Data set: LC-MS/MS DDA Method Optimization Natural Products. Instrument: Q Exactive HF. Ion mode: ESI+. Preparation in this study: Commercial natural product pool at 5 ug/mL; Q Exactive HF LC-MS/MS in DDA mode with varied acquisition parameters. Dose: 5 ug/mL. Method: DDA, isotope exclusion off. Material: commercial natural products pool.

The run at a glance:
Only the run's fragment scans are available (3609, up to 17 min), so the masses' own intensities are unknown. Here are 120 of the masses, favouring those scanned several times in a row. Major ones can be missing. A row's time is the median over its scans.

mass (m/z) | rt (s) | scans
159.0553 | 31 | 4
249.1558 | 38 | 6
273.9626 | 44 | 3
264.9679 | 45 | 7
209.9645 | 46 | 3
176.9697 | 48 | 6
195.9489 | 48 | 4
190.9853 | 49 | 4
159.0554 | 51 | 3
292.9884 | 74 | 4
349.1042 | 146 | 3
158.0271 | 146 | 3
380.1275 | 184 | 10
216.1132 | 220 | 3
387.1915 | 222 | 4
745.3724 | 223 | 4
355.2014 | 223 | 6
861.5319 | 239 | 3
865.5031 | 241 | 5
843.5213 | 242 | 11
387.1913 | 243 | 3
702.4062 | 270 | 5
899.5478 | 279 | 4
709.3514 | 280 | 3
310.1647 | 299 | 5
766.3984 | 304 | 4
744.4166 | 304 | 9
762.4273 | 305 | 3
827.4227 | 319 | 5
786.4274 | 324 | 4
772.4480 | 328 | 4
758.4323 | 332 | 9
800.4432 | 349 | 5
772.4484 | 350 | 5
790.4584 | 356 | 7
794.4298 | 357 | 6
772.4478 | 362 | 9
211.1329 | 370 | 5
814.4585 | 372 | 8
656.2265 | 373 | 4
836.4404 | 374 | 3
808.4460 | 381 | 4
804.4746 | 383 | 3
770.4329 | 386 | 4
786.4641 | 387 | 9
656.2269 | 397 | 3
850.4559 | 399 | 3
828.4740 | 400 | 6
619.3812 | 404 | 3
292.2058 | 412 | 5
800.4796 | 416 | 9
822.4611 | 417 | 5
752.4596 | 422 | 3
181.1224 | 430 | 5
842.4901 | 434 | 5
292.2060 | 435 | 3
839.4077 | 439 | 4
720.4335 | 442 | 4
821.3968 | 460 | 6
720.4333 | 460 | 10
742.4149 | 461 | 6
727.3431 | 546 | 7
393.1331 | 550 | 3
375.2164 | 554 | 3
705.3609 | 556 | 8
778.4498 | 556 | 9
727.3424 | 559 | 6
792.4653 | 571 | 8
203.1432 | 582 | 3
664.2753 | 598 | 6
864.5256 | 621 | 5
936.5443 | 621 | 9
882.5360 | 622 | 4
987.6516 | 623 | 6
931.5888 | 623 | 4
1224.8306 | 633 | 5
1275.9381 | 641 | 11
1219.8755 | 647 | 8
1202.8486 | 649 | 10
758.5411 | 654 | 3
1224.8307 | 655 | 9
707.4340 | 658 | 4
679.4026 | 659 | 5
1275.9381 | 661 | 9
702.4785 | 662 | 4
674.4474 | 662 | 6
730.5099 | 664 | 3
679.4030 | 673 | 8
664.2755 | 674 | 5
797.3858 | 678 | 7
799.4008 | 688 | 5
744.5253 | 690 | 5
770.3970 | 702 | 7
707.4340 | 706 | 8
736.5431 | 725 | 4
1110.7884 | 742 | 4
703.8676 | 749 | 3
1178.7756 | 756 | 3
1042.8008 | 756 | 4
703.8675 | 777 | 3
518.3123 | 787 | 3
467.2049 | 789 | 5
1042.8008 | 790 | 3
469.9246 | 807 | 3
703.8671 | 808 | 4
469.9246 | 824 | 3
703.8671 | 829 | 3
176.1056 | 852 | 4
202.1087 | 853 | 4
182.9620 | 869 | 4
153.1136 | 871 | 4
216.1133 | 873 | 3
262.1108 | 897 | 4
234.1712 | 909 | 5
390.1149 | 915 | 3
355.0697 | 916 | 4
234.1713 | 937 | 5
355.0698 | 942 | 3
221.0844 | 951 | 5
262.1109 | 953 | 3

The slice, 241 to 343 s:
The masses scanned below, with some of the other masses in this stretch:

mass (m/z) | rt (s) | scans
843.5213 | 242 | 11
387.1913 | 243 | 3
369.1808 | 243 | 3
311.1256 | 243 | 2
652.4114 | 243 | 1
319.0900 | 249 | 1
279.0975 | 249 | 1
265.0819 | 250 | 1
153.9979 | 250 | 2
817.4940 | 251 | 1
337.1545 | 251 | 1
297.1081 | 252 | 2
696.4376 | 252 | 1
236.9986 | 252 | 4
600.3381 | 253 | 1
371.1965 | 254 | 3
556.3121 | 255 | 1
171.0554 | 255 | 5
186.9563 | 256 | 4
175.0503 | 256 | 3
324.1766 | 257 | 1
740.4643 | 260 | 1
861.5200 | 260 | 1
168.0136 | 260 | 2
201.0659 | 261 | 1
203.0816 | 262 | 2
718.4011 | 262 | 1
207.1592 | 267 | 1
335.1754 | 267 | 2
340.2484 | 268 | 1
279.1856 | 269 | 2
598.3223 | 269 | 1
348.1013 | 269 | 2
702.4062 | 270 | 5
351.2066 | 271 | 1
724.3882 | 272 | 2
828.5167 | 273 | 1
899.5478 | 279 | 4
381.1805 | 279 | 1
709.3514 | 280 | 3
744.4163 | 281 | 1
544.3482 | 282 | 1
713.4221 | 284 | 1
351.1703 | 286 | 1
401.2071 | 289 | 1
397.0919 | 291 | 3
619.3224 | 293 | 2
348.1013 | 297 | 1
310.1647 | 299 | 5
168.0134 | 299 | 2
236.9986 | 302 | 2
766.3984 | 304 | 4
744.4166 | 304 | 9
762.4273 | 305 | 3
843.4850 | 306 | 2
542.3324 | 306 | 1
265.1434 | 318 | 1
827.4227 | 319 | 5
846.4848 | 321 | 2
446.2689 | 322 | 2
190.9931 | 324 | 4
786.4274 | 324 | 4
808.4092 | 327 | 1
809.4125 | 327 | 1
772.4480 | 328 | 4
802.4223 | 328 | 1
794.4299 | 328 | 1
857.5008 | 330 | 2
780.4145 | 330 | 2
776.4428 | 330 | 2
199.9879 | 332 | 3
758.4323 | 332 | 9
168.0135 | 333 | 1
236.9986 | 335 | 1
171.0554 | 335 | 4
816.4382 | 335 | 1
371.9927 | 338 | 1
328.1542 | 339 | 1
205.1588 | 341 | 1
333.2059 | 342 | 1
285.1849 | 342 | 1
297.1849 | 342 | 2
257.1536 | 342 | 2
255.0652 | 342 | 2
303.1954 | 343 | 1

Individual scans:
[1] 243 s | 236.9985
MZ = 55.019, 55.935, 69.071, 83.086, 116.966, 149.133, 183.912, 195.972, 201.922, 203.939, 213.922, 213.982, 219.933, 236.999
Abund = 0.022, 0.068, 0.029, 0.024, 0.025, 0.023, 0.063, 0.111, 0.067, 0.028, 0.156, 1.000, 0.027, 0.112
Reads as inorganic or metal-containing ion.

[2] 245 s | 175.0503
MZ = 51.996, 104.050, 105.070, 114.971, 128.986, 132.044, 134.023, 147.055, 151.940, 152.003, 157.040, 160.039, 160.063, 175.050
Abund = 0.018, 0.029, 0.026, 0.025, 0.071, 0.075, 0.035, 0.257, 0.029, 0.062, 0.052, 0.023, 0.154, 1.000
[M+H]+ of C9H6N2O2; best candidate, uncertain: Toluene diisocyanate, Cc1ccc(N=C=O)cc1N=C=O.
Peak formulas, by exact mass: 175.050: precursor; 157.040: C9H5N2O+; 147.055: C8H7N2O+; 134.023: C7H4NO2+; 132.044: C8H6NO+; 104.050: C7H6N+
Ranked candidates for C9H6N2O2 [M+H]+: Toluene diisocyanate, Cc1ccc(N=C=O)cc1N=C=O 0.67; toluene 2,6-diisocyanate, Cc1c(N=C=O)cccc1N=C=O 0.23; none of these 0.10

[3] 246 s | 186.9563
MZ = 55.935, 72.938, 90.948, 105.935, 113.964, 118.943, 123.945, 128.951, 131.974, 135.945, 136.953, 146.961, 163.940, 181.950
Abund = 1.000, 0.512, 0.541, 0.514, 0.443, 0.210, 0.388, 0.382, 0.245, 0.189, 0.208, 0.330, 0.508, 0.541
Reads as inorganic or metal-containing ion.

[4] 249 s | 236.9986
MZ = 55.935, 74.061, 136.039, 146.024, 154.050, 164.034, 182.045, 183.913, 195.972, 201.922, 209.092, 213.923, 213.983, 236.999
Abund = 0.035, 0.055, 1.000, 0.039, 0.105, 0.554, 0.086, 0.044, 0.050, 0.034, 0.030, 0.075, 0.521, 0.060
Reads as inorganic or metal-containing ion. A better scan would help confirm this.

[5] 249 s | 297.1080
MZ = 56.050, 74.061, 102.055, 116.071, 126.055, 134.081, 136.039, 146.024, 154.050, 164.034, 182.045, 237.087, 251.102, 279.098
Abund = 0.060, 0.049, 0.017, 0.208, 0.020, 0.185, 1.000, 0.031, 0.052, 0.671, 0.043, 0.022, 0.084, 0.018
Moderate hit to methyl 2-[(3-formamido-2-hydroxybenzoyl)amino]-3-hydroxybutanoate, COC(=O)C(NC(=O)c1cccc(NC=O)c1O)C(C)O; C13H16N2O6 as [M+H]+. The formula is firmer than the structure.
Peak formulas, by exact mass: 279.098: C13H15N2O5+; 251.102: C12H15N2O4+; 237.087: C11H13N2O4+; 182.045: C8H8NO4+; 164.034: C8H6NO3+; 154.050: C7H8NO3+; 136.039: C7H6NO2+; 134.081: C5H12NO3+; 126.055: C6H8NO2+; 116.071: C5H10NO2+; 102.055: C4H8NO2+; 74.061: C3H8NO+

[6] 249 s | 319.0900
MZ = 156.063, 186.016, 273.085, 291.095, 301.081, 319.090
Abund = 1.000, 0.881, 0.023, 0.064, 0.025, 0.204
Appears at about the same time as scan 5, and the two masses fit one molecule, C13H16N2O6, as [M+H]+ there and [M+Na]+ here. Without that clue: [M+Na]+ of C13H16N2O6; best candidate, uncertain: COC(=O)C(NC(=O)c1cccc(NC=O)c1O)C(C)O. Likely class: Benzene and substituted derivatives.
Peak formulas, by exact mass: 319.090: precursor; 291.095: C12H16N2NaO5+; 186.016: C8H5NNaO3+; 156.063: C5H11NNaO3+
Ranked candidates for C13H16N2O6 [M+Na]+: COC(=O)C(NC(=O)c1cccc(NC=O)c1O)C(C)O 0.59; none of these 0.41

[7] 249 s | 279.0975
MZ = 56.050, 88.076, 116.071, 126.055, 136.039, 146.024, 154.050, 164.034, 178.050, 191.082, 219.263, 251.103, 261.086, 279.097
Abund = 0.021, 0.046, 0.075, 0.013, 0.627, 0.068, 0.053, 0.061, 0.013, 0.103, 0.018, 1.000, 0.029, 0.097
Ion formula C13H15N2O5+; adduct and structure open.
Peak formulas, by exact mass: 279.097: precursor; 251.103: C12H15N2O4+; 191.082: C10H11N2O2+; 164.034: C8H6NO3+; 154.050: C7H8NO3+; 136.039: C7H6NO2+; 116.071: C5H10NO2+; 88.076: C4H10NO+
Ranked candidates: COC(=O)C(NC(=O)c1cccc(NC=O)c1O)C(C)O as [M+H-H2O]+ 0.17; COC(=O)C1N=C(c2cccc(NC=O)c2O)OC1C as [M+H]+ (in silico) 0.05; CC1COC(=O)C1NC(=O)c1cccc(NC=O)c1O as [M+H]+ (in silico) 0.03; none of these 0.75

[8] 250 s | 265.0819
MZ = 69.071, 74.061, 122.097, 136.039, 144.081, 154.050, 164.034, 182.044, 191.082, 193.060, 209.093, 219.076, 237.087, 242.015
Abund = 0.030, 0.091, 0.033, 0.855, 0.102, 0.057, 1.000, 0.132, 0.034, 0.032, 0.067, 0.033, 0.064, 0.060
Ion C12H13N2O5+, likely [M+H]+ of C12H12N2O5; structure open.
Peak formulas, by exact mass: 237.087: C11H13N2O4+; 209.093: C10H13N2O3+; 182.044: C8H8NO4+; 164.034: C8H6NO3+; 154.050: C7H8NO3+; 144.081: C10H10N+; 136.039: C7H6NO2+; 74.061: C3H8NO+
Ranked candidates: Streptomyceamide B, CC1OC(=O)c2cccc(NC=O)c2OC(=O)C1N as [M+H]+ 0.20; CC1OC(=O)C1NC(=O)c1cccc(NC=O)c1O as [M+H]+ (in silico) 0.09; N-(3-formamido-2-hydroxybenzoyl)-l-threonine, CC(O)C(NC(=O)c1cccc(NC=O)c1O)C(=O)O as [M+H-H2O]+ 0.06; none of these 0.65

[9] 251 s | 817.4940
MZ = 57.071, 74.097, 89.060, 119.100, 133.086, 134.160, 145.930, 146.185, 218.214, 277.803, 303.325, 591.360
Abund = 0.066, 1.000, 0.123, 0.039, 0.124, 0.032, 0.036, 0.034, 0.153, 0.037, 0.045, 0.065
Small ions: 133.086 C6H13O3+, 89.060 C4H9O2+.

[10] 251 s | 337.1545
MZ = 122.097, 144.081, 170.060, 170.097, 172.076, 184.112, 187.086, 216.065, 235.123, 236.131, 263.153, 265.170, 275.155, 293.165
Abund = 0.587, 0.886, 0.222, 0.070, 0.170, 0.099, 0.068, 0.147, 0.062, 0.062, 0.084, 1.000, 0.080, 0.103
Ion C20H21N2O3+, likely [M+H]+ of C20H20N2O3; structure open.
Peak formulas, by exact mass: 293.165: C19H21N2O+; 275.155: C19H19N2+; 265.170: C18H21N2+; 235.123: C16H15N2+; 216.065: C12H10NO3+; 187.086: C11H11N2O+; 184.112: C13H14N+; 172.076: C11H10NO+; 170.097: C12H12N+; 170.060: C11H8NO+; 144.081: C10H10N+; 122.097: C8H12N+

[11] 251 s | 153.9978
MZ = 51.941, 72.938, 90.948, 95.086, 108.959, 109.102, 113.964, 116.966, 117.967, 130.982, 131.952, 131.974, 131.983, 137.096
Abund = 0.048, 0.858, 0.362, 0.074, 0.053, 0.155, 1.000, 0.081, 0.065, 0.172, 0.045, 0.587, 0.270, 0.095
Reads as inorganic or metal-containing ion.

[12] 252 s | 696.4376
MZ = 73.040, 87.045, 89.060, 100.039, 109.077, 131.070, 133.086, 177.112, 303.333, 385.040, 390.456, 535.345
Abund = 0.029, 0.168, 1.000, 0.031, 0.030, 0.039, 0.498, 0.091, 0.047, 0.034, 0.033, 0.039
[M+NH4]+ of C30H62O16, probably HO-PEG15-OH, OCCOCCOCCOCCOCCOCCOCCOCCOCCOCCOCCOCCOCCOCCOCCO.
Peak formulas, by exact mass: 177.112: C8H17O4+; 133.086: C6H13O3+; 89.060: C4H9O2+; 87.045: C4H7O2+
Ranked candidates for C30H62O16 [M+NH4]+: HO-PEG15-OH, OCCOCCOCCOCCOCCOCCOCCOCCOCCOCCOCCOCCOCCOCCOCCO 0.88; none of these 0.12

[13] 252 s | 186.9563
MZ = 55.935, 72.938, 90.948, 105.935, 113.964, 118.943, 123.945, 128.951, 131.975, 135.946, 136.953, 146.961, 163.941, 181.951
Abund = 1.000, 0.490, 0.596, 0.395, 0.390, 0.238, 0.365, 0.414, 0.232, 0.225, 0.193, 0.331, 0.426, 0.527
Reads as inorganic or metal-containing ion.

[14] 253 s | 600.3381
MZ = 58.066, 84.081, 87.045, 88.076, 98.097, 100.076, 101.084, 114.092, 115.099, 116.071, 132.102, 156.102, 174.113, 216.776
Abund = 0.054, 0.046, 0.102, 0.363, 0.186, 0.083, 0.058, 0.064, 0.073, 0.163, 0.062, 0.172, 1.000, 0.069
Ion formula C30H50NO11+; adduct and structure open. Likely class: Organooxygen compounds.
Peak formulas, by exact mass: 174.113: C8H16NO3+; 156.102: C8H14NO2+; 132.102: C6H14NO2+; 116.071: C5H10NO2+; 114.092: C6H12NO+; 100.076: C5H10NO+; 98.097: C6H12N+; 88.076: C4H10NO+; 87.045: C4H7O2+; 84.081: C5H10N+; 58.066: C3H8N+

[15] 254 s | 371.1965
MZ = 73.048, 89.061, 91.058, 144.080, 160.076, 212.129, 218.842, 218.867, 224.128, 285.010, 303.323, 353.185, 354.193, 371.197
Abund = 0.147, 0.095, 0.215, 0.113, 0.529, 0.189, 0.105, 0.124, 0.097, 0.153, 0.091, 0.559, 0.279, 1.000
Ion formula probably C21H27N2O4+.

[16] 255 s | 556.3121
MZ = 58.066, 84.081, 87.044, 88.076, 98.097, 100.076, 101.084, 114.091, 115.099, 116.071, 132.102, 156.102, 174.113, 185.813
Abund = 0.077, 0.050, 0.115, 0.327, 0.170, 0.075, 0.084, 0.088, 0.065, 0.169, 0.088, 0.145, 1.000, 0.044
Ion formula C28H46NO10+; adduct and structure open. Likely class: Organooxygen compounds.
Peak formulas, by exact mass: 174.113: C8H16NO3+; 156.102: C8H14NO2+; 132.102: C6H14NO2+; 116.071: C5H10NO2+; 114.091: C6H12NO+; 100.076: C5H10NO+; 98.097: C6H12N+; 88.076: C4H10NO+; 87.044: C4H7O2+; 84.081: C5H10N+; 58.066: C3H8N+

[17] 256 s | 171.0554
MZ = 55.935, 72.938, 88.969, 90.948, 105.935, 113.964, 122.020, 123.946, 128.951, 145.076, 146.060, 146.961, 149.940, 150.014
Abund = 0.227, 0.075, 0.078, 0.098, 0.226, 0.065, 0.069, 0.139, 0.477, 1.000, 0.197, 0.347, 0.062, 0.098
Ion formula probably C10H7N2O+. Possibly formed in the source. Much of the strong signal is not assigned to this ion.

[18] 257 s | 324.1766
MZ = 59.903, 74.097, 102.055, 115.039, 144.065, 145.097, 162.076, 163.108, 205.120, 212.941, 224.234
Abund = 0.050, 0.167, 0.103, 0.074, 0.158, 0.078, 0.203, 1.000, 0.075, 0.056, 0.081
Ion C12H26N3O7+, likely [M+H]+ of C12H25N3O7; structure open. Likely class: Organooxygen compounds.
Peak formulas, by exact mass: 163.108: C6H15N2O3+; 162.076: C6H12NO4+; 145.097: C6H13N2O2+; 144.065: C6H10NO3+; 115.039: C5H7O3+; 102.055: C4H8NO2+; 74.097: C4H12N+
Ranked candidates for C12H25N3O7 [M+H]+: 4-O-(6-Amino-6-deoxy-glucopyranosyl)-2-deoxy-streptamine, NCC1OC(OC2C(N)CC(N)C(O)C2O)C(O)C(O)C1O 0.27; Paromamine, NC1CC(N)C(OC2OC(CO)C(O)C(O)C2N)C(O)C1O 0.21; Tobramycin, fragment AB or degraded, NC1CC(N)C(OC2OC(CO)C(O)C(N)C2O)C(O)C1O 0.10; none of these 0.42

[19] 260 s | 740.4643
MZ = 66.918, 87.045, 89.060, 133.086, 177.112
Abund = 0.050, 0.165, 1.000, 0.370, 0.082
[M+NH4]+ of C32H66O17, probably HO-PEG16-OH, OCCOCCOCCOCCOCCOCCOCCOCCOCCOCCOCCOCCOCCOCCOCCOCCO. Likely class: Organooxygen compounds.
Peak formulas, by exact mass: 177.112: C8H17O4+; 133.086: C6H13O3+; 89.060: C4H9O2+; 87.045: C4H7O2+
Ranked candidates for C32H66O17 [M+NH4]+: HO-PEG16-OH, OCCOCCOCCOCCOCCOCCOCCOCCOCCOCCOCCOCCOCCOCCOCCOCCO 0.84; none of these 0.16

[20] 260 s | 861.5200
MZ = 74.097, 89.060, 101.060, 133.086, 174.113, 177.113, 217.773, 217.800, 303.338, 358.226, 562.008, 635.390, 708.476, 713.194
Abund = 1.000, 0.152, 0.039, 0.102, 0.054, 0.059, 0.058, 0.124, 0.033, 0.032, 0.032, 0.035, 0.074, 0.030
Small ions: 174.113 C8H16NO3+, 133.086 C6H13O3+.

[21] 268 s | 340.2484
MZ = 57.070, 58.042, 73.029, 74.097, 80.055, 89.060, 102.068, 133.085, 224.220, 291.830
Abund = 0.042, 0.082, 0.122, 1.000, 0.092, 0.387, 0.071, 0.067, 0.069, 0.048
Ion formula probably C19H34NO4+.
Peak formulas, by exact mass: 74.097: C4H12N+; 73.029: C3H5O2+; 57.070: C4H9+

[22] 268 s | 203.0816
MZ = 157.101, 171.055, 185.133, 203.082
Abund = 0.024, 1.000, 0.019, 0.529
Ion C11H11N2O2+, likely [M+H]+ of C11H10N2O2; structure open.
Peak formulas, by exact mass: 203.082: precursor; 171.055: C10H7N2O+

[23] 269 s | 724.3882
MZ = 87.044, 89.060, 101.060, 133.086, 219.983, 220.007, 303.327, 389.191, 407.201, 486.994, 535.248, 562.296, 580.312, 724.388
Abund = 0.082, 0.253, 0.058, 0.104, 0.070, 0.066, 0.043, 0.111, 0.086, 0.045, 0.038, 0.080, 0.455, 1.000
Ion C35H59NNaO13+, likely [M+Na]+ of C35H59NO13; structure open.
Peak formulas, by exact mass: 724.388: precursor; 389.191: C29H25O+; 220.007: C4H7NNaO8+; 133.086: C6H13O3+; 101.060: C5H9O2+; 89.060: C4H9O2+; 87.044: C4H7O2+
Ranked candidates for C35H59NO13 [M+Na]+: Turimycin, COC1C(O)CC(=O)OC(C)CC=CC=CC(O)C(C)CC(CC=O)C1OC1OC(C)C(OC2CC(C)(O)C(O)C(C)O2)C(N(C)C)C1O 0.49; COC1C(O)CC(=O)OC(C)CC=CC=CC(O)C(C)CC(C(C)=O)C1OC1OC(C)C(OC2CC(C)(O)C(O)C(C)O2)C(N(C)C)C1O 0.04; none of these 0.47

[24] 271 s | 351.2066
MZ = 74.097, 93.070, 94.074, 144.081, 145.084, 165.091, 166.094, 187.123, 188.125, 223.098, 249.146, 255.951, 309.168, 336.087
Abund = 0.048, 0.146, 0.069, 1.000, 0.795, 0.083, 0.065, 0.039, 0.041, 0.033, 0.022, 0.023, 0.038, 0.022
Ion formula probably C22H27N2O2+.
Peak formulas, by exact mass: 165.091: C10H13O2+; 144.081: C10H10N+; 93.070: C7H9+; 74.097: C4H12N+

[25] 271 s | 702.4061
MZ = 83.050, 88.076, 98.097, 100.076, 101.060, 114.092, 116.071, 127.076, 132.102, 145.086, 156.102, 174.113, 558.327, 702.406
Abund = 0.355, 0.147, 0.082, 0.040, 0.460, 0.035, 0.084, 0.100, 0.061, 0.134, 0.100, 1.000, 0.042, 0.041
Comes out with scan 23, and the two masses fit one molecule, C35H59NO13, as [M+Na]+ there and [M+H]+ here. [M+H]+ of C35H59NO13, probably Turimycin, COC1C(O)CC(=O)OC(C)CC=CC=CC(O)C(C)CC(CC=O)C1OC1OC(C)C(OC2CC(C)(O)C(O)C(C)O2)C(N(C)C)C1O.
Peak formulas, by exact mass: 702.406: precursor; 558.327: C28H48NO10+; 174.113: C8H16NO3+; 156.102: C8H14NO2+; 145.086: C7H13O3+; 132.102: C6H14NO2+; 127.076: C7H11O2+; 116.071: C5H10NO2+; 101.060: C5H9O2+; 98.097: C6H12N+; 88.076: C4H10NO+; 83.050: C5H7O+
Ranked candidates for C35H59NO13 [M+H]+: Turimycin, COC1C(O)CC(=O)OC(C)CC=CC=CC(O)C(C)CC(CC=O)C1OC1OC(C)C(OC2CC(C)(O)C(O)C(C)O2)C(N(C)C)C1O 0.78; none of these 0.22

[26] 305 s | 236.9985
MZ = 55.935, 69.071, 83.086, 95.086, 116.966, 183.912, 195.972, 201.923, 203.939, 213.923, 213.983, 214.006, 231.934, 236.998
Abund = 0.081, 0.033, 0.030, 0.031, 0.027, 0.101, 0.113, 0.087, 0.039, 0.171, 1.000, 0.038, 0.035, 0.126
Reads as inorganic or metal-containing ion.

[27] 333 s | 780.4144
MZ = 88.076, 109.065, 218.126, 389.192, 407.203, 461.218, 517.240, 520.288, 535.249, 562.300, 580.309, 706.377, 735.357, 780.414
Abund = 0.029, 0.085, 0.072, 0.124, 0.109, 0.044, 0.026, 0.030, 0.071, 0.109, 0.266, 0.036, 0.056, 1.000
[M+Na]+ of C38H63NO14, probably Leucomycin A7, CCC(=O)OC1C(C)OC(OC2C(C)OC(OC3C(CC=O)CC(C)C(O)C=CC=CCC(C)OC(=O)CC(O)C3OC)C(O)C2N(C)C)CC1(C)O.
Peak formulas, by exact mass: 780.414: precursor; 735.357: C36H56NaO14+; 706.377: C35H57NNaO12+; 580.309: C28H47NNaO10+; 520.288: C26H43NNaO8+; 517.240: C26H38NaO9+; 461.218: C25H33O8+; 109.065: C7H9O+; 88.076: C4H10NO+
Ranked candidates for C38H63NO14 [M+Na]+: Leucomycin A7, CCC(=O)OC1C(C)OC(OC2C(C)OC(OC3C(CC=O)CC(C)C(O)C=CC=CCC(C)OC(=O)CC(O)C3OC)C(O)C2N(C)C)CC1(C)O 0.71; none of these 0.29

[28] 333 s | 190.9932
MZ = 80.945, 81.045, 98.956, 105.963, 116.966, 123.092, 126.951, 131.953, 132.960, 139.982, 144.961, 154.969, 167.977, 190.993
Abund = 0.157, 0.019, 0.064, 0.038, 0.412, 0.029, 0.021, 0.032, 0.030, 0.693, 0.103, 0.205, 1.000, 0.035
Reads as inorganic or metal-containing ion.

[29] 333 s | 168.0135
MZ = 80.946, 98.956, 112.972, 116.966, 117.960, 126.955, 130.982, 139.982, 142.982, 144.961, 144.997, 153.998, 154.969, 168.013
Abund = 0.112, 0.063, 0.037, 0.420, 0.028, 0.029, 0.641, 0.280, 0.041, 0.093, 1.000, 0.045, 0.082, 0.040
Reads as inorganic or metal-containing ion.

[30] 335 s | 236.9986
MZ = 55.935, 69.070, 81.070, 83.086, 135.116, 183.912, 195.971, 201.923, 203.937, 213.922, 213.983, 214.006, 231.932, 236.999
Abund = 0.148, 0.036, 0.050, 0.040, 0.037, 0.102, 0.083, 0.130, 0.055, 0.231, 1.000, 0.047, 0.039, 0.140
Reads as inorganic or metal-containing ion.

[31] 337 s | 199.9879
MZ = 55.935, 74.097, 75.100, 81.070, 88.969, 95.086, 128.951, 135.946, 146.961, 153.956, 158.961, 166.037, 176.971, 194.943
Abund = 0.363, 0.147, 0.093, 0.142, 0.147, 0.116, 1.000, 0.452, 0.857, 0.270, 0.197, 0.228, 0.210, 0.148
Reads as inorganic or metal-containing ion.

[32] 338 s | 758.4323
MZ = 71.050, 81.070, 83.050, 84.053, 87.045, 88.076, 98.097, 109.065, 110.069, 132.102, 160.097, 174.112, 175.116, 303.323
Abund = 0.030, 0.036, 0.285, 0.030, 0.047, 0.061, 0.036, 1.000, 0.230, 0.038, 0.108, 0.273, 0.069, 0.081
Comes out with scan 27, and together they fit one molecule, C38H63NO14, as [M+Na]+ there and [M+H]+ here. The ion is then C38H64NO14+.
Peak formulas, by exact mass: 174.112: C8H16NO3+; 160.097: C7H14NO3+; 109.065: C7H9O+; 88.076: C4H10NO+; 87.045: C4H7O2+; 83.050: C5H7O+

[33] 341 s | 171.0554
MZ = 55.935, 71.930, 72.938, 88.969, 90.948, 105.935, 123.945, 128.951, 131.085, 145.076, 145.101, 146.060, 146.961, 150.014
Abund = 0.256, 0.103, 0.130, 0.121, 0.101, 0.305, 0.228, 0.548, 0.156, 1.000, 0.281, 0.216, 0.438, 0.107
Unknown.

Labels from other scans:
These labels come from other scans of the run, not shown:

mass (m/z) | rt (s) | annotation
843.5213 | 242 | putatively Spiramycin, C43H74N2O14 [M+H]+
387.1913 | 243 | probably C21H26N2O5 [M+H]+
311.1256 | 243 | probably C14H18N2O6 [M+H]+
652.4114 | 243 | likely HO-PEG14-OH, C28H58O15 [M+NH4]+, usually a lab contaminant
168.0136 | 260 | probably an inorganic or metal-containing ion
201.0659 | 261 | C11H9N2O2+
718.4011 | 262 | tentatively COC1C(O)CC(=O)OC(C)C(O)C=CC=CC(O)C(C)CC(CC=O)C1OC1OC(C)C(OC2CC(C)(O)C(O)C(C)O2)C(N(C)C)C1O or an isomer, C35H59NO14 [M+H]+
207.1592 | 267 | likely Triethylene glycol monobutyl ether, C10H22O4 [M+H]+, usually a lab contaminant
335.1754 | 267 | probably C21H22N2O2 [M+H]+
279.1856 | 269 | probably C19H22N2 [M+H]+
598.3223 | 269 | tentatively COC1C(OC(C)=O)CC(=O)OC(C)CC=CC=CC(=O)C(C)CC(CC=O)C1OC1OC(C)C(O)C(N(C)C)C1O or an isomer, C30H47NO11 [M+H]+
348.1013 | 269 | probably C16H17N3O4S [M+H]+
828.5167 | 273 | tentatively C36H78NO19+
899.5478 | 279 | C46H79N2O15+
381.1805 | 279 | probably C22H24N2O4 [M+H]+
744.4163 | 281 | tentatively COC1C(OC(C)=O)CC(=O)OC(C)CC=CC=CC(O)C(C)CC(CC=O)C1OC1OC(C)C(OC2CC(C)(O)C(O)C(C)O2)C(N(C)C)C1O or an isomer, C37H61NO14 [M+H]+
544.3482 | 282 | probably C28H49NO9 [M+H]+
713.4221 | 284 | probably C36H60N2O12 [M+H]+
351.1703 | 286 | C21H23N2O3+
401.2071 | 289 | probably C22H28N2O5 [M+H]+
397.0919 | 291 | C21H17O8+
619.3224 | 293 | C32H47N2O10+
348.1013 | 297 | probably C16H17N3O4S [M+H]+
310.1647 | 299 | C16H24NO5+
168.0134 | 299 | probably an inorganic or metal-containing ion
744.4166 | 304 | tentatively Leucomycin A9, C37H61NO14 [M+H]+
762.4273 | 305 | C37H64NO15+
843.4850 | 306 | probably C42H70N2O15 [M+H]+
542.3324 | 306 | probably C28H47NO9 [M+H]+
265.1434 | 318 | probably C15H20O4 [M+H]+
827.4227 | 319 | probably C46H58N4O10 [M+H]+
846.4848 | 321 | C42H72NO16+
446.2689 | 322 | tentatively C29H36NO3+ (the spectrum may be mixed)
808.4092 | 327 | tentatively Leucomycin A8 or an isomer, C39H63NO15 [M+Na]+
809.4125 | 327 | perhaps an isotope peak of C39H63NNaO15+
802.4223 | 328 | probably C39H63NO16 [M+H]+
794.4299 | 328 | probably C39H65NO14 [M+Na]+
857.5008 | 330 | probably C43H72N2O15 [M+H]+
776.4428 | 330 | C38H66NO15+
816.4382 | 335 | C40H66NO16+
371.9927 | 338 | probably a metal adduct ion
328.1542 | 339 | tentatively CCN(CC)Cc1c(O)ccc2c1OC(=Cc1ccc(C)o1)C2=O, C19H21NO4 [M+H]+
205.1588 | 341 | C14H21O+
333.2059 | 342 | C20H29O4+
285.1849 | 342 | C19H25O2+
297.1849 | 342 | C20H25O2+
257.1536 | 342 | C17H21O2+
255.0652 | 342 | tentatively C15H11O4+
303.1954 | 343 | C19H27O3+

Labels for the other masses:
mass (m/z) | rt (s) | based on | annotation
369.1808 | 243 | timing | probably [M+H-H2O]+ of the molecule that gives 387.1913 (C21H26N2O5)
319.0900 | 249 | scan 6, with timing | tentatively COC(=O)C(NC(=O)c1cccc(NC=O)c1O)C(C)O, C13H16N2O6 [M+Na]+, though it may just be [M+Na]+ of the molecule that gives 297.1081 (C13H16N2O6)
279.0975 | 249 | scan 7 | C13H15N2O5+
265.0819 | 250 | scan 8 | probably C12H12N2O5 [M+H]+
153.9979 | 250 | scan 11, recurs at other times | probably an inorganic or metal-containing ion (perhaps background, or a peak's tail)
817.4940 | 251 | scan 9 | not assigned
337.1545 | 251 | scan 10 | probably C20H20N2O3 [M+H]+
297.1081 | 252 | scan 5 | tentatively methyl 2-[(3-formamido-2-hydroxybenzoyl)amino]-3-hydroxybutanoate or an isomer, C13H16N2O6 [M+H]+
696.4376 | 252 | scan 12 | likely HO-PEG15-OH, C30H62O16 [M+NH4]+, usually a lab contaminant
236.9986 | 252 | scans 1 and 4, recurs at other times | probably an inorganic or metal-containing ion (perhaps background, or a peak's tail)
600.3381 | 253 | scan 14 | C30H50NO11+
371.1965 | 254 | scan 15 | tentatively C21H27N2O4+
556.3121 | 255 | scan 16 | C28H46NO10+
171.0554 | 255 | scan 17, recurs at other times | tentatively C10H7N2O+ (the spectrum may be mixed) (perhaps background, or a peak's tail)
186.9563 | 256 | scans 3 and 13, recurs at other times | probably an inorganic or metal-containing ion (perhaps background, or a peak's tail)
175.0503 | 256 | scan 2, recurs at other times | tentatively Toluene diisocyanate, C9H6N2O2 [M+H]+, usually a lab contaminant (perhaps background, or a peak's tail)
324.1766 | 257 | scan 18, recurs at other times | probably C12H25N3O7 [M+H]+ (perhaps background, or a peak's tail)
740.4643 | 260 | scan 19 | likely HO-PEG16-OH, C32H66O17 [M+NH4]+, usually a lab contaminant
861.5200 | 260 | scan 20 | not assigned
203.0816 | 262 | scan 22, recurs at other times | probably C11H10N2O2 [M+H]+ (perhaps background, or a peak's tail)
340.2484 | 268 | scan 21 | tentatively C19H34NO4+
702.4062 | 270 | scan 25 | likely Turimycin, C35H59NO13 [M+H]+
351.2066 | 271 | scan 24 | tentatively C22H27N2O2+
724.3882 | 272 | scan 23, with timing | probably [M+Na]+ of the molecule that gives 702.4062 (likely Turimycin)
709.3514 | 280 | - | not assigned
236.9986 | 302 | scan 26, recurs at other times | probably an inorganic or metal-containing ion (perhaps background, or a peak's tail)
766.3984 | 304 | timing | probably [M+Na]+ of the molecule that gives 744.4166 (tentatively Leucomycin A9)
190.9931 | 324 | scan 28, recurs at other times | probably an inorganic or metal-containing ion (perhaps background, or a peak's tail)
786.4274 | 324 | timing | probably [M+H]+ of the molecule that gives 808.4092 (tentatively Leucomycin A8 or an isomer)
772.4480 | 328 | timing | probably [M+H]+ of the molecule that gives 794.4299 (C39H65NO14)
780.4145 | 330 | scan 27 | likely Leucomycin A7, C38H63NO14 [M+Na]+
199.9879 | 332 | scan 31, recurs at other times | probably an inorganic or metal-containing ion (perhaps background, or a peak's tail)
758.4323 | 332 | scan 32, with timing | probably [M+H]+ of the molecule that gives 780.4145 (likely Leucomycin A7)
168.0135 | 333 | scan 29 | probably an inorganic or metal-containing ion
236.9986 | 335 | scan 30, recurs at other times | probably an inorganic or metal-containing ion (perhaps background, or a peak's tail)
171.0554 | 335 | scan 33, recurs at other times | not assigned (perhaps background, or a peak's tail)

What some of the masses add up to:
- At 243 s, 2 masses probably come from one molecule, C21H26N2O5: 387.1913 [M+H]+ and 369.1808 [M+H-H2O]+.
- At 270 s, 2 masses probably come from one molecule, likely Turimycin (C35H59NO13): 702.4062 [M+H]+ and 724.3882 [M+Na]+.
- At 304 s, 2 masses probably come from one molecule, tentatively Leucomycin A9 (C37H61NO14): 744.4166 [M+H]+ and 766.3984 [M+Na]+.
- At 327 s, 2 masses probably come from one molecule, tentatively Leucomycin A8 or an isomer (C39H63NO15): 808.4092 [M+Na]+ and 786.4274 [M+H]+.
- At 328 s, 2 masses probably come from one molecule, C39H65NO14: 794.4299 [M+Na]+ and 772.4480 [M+H]+.
- At 330 s, 2 masses probably come from one molecule, likely Leucomycin A7 (C38H63NO14): 780.4145 [M+Na]+ and 758.4323 [M+H]+.